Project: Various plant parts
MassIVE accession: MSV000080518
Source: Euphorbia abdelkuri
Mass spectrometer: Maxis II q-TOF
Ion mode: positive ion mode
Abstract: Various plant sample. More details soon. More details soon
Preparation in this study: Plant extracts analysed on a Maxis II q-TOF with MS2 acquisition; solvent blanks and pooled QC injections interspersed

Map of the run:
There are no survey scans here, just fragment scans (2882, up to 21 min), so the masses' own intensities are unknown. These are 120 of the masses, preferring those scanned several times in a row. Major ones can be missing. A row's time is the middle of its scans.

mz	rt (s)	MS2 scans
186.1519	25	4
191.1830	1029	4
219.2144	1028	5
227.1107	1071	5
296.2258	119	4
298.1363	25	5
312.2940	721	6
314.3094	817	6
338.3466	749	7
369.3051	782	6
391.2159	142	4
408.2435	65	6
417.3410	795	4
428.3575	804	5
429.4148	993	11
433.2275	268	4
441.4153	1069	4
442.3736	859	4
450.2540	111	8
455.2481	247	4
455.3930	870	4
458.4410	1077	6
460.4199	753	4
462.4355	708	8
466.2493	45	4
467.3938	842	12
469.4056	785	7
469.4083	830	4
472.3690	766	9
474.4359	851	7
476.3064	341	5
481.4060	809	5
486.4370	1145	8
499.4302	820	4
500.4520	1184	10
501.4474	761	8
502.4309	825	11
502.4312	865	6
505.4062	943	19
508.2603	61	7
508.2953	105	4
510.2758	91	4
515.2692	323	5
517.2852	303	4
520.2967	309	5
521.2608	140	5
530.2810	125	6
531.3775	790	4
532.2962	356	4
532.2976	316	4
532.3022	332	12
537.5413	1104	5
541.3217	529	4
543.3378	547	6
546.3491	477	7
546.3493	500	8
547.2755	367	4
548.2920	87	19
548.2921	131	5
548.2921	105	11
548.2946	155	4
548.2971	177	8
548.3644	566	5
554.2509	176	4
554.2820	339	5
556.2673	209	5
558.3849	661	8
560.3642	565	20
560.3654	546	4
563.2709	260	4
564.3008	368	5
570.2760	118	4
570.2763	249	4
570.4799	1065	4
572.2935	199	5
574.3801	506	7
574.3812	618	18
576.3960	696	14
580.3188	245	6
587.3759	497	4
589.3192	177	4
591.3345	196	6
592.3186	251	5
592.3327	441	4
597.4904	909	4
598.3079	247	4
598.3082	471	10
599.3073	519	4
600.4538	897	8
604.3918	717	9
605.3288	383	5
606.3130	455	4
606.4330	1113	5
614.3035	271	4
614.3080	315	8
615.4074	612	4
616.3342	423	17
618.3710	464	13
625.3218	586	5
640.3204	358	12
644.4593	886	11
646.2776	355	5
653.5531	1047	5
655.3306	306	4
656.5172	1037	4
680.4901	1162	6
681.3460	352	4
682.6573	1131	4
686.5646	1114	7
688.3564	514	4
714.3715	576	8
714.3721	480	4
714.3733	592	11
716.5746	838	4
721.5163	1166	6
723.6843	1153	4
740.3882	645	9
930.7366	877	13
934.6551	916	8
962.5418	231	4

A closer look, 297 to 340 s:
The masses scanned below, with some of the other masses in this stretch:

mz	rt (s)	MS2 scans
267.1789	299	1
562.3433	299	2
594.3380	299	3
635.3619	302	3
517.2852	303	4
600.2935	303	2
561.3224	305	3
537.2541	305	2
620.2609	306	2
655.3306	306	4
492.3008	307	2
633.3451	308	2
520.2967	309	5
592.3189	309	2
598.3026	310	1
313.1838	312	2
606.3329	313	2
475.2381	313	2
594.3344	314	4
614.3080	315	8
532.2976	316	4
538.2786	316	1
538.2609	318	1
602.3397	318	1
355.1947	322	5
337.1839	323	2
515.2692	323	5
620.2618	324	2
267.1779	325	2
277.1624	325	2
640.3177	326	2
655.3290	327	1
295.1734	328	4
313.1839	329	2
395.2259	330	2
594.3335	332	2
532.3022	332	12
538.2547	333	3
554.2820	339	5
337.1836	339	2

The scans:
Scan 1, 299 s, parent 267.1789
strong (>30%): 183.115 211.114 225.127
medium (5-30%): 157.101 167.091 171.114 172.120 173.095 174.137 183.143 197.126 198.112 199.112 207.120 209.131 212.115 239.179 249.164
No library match. No formula scored well.

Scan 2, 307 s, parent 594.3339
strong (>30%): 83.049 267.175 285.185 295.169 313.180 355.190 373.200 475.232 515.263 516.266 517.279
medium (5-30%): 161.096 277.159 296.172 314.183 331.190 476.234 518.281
Ion formula probably C31H48NO10+. A better scan would help confirm this.
Peak assignments:
517.279: C29H41O8+
515.263: C29H39O8+
475.232: C26H35O8+
373.200: C22H29O5+
355.190: C22H27O4+
331.190: C20H27O4+
285.185: C19H25O2+
277.159: C20H21O+
267.175: C19H23O+
161.096: C11H13O+
83.049: C5H7O+

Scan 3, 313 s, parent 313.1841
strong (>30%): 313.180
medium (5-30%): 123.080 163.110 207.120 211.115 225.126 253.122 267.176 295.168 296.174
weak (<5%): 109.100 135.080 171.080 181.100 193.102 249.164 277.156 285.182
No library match. No formula scored well. Precursor loses CH2O2 to 267.176.

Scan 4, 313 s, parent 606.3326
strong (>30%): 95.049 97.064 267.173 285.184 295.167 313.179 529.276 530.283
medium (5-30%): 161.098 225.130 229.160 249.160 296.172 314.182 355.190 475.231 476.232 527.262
The ion is C32H48NO10+.
Peak assignments:
529.276: C30H41O8+
527.262: C30H39O8+
476.232: C25H34NO8+
475.231: C26H35O8+
355.190: C22H27O4+
285.184: C19H25O2+
267.173: C19H23O+
229.160: C16H21O+
97.064: C6H9O+
95.049: C6H7O+

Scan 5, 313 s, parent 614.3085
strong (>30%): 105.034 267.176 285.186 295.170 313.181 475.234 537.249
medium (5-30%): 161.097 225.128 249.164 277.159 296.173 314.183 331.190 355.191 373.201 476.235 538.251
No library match. Formula candidates: C30H49NO10P+, score 0.21.

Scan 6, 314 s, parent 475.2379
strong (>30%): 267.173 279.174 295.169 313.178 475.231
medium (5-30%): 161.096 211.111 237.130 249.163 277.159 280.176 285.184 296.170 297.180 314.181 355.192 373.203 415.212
Ion formula probably C26H35O8+. A better scan would help confirm this.
Peak assignments:
475.231: precursor
415.212: C24H31O6+
373.203: C22H29O5+
355.192: C22H27O4+
285.184: C19H25O2+
279.174: C20H23O+
277.159: C20H21O+
267.173: C19H23O+
249.163: C19H21+
237.130: C17H17O+
211.111: C15H15O+
161.096: C11H13O+

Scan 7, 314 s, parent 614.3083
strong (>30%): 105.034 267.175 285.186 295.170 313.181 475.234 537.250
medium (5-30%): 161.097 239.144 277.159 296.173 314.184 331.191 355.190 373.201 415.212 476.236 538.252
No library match. Formula candidates: C30H49NO10P+, score 0.21; C37H44NO7+, score 0.10.

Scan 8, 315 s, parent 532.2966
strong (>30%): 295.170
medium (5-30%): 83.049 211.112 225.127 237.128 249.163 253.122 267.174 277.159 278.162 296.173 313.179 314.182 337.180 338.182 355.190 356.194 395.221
Ion C29H42NO8+, likely [M+NH4]+ of C29H38O8; structure open. A better scan would help confirm this.
Peak assignments:
395.221: C25H31O4+
355.190: C22H27O4+
337.180: C22H25O3+
277.159: C20H21O+
267.174: C19H23O+
253.122: C17H17O2+
249.163: C19H21+
237.128: C17H17O+
225.127: C16H17O+
211.112: C15H15O+
83.049: C5H7O+

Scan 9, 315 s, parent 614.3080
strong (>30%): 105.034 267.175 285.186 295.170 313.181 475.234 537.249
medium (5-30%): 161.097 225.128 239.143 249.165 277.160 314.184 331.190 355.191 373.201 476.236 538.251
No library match. Formula candidates: C30H49NO10P+, score 0.22; C37H44NO7+, score 0.10.

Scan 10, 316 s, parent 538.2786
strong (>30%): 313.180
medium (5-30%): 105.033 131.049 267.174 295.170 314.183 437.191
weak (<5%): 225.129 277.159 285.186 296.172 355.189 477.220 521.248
Ion C31H40NO7+, likely [M+NH4]+ of C31H36O7; structure open.
Peak assignments:
437.191: C26H29O6+
285.186: C19H25O2+
267.174: C19H23O+
131.049: C9H7O+
105.033: C7H5O+

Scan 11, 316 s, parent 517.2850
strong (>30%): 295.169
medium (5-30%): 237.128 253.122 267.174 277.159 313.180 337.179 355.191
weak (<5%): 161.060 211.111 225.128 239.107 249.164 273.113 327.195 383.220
Ion formula probably C29H41O8+. Another ion of the same compound would help confirm this.
Peak assignments:
355.191: C22H27O4+
337.179: C22H25O3+
327.195: C21H27O3+
277.159: C20H21O+
267.174: C19H23O+
253.122: C17H17O2+
249.164: C19H21+
237.128: C17H17O+

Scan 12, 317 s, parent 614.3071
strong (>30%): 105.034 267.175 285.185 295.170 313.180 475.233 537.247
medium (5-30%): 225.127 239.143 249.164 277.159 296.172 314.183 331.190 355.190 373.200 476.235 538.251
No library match. Formula candidates: C30H49NO10P+, score 0.20.

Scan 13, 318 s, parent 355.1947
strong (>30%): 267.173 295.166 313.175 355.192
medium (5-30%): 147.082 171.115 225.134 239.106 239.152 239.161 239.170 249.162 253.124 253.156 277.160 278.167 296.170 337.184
The ion is C22H27O4+. A better scan would help confirm this.
Peak assignments:
355.192: precursor
277.160: C20H21O+
267.173: C19H23O+
253.156: C18H21O+
253.124: C17H17O2+
249.162: C19H21+
239.161: C14H23O3+
239.106: C16H15O2+
171.115: C13H15+

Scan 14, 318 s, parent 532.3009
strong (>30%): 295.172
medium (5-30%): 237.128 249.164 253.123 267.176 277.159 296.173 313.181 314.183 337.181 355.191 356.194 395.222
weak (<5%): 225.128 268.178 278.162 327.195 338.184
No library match. Formula candidates: C26H47NO8P+, score 0.09.

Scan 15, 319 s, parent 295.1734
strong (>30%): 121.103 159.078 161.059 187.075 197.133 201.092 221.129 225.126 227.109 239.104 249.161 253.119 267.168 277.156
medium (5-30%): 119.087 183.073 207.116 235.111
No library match. No formula scored well. Precursor loses C5H8 to 227.109.

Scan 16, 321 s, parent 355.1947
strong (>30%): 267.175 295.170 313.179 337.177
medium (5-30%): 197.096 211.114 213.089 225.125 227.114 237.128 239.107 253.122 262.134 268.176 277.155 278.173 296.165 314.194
The ion is C22H27O4+. A better scan would help confirm this.
Peak assignments:
337.177: C22H25O3+
277.155: C20H21O+
267.175: C19H23O+
253.122: C17H17O2+
239.107: C16H15O2+
237.128: C17H17O+
225.125: C16H17O+
213.089: C14H13O2+
197.096: C14H13O+

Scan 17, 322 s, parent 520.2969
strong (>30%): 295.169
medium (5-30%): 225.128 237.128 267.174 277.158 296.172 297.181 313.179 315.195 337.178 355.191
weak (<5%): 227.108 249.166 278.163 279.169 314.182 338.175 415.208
Ion C28H42NO8+, likely [M+NH4]+ of C28H38O8; structure open.
Peak assignments:
415.208: C24H31O6+
355.191: C22H27O4+
315.195: C20H27O3+
277.158: C20H21O+
267.174: C19H23O+
249.166: C19H21+
237.128: C17H17O+
227.108: C15H15O2+
225.128: C16H17O+

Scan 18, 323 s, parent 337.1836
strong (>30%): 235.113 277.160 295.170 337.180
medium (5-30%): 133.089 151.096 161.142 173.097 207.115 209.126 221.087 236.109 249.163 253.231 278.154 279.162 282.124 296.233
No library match. No formula scored well. Precursor loses C2H4O2 to 277.160.

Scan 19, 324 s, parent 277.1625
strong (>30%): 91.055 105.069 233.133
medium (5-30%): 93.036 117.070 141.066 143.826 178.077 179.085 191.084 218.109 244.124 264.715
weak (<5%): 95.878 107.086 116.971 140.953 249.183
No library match. Formula candidates: C17H25OS+, score 0.13.

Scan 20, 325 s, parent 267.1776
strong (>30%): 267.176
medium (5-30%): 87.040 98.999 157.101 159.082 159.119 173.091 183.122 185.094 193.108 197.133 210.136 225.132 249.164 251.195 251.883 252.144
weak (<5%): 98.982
Ion formula probably C19H23O+. A better scan would help confirm this.

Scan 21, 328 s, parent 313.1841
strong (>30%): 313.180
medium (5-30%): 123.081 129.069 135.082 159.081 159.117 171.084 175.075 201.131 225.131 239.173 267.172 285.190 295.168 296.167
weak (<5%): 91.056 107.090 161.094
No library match. No formula scored well. Precursor loses CO to 285.190.

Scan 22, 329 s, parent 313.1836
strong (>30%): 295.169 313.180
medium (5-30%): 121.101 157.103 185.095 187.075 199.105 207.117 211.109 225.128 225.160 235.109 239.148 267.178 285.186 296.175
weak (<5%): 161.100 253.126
Ion formula probably C20H25O3+. A better scan would help confirm this.
Peak assignments:
285.186: C19H25O2+
235.109: C17H15O+
225.128: C16H17O+
211.109: C15H15O+
207.117: C16H15+
187.075: C12H11O2+
185.095: C13H13O+
121.101: C9H13+

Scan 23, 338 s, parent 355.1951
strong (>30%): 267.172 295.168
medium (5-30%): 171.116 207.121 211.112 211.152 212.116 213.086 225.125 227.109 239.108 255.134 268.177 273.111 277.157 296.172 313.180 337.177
Ion formula probably C22H27O4+.
Peak assignments:
337.177: C22H25O3+
277.157: C20H21O+
273.111: C16H17O4+
267.172: C19H23O+
239.108: C16H15O2+
227.109: C15H15O2+
225.125: C16H17O+
211.112: C15H15O+
171.116: C13H15+

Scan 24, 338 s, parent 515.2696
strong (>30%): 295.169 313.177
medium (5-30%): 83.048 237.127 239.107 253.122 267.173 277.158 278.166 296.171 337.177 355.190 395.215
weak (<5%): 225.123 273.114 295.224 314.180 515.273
Ion formula probably C29H39O8+. Possibly formed in the source.
Peak assignments:
355.190: C22H27O4+
337.177: C22H25O3+
277.158: C20H21O+
267.173: C19H23O+
253.122: C17H17O2+
239.107: C16H15O2+
237.127: C17H17O+
83.048: C5H7O+

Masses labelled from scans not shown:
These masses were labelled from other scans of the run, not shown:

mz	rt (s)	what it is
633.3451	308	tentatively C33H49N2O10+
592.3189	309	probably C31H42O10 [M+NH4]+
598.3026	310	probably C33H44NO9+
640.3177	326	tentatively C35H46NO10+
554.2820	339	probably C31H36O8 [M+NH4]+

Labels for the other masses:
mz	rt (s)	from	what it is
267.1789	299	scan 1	not assigned
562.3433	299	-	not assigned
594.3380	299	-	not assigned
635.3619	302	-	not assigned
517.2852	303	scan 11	tentatively C29H41O8+
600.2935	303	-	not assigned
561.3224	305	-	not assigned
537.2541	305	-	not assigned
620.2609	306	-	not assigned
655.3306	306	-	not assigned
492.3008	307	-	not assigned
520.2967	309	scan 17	probably C28H38O8 [M+NH4]+
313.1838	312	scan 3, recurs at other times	not assigned (perhaps background, or a peak's tail)
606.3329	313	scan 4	C32H48NO10+
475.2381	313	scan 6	tentatively C26H35O8+
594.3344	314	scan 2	tentatively C31H48NO10+
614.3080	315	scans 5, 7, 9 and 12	not assigned
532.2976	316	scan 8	probably C29H38O8 [M+NH4]+
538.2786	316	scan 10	probably C31H36O7 [M+NH4]+
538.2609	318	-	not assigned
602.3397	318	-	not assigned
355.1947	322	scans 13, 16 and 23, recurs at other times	probably C22H27O4+ (perhaps background, or a peak's tail)
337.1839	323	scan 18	not assigned
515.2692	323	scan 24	tentatively C29H39O8+
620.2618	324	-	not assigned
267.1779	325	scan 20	tentatively C19H23O+
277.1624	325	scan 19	not assigned
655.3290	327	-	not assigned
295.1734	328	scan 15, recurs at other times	not assigned (perhaps background, or a peak's tail)
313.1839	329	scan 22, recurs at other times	tentatively C20H25O3+ (perhaps background, or a peak's tail)
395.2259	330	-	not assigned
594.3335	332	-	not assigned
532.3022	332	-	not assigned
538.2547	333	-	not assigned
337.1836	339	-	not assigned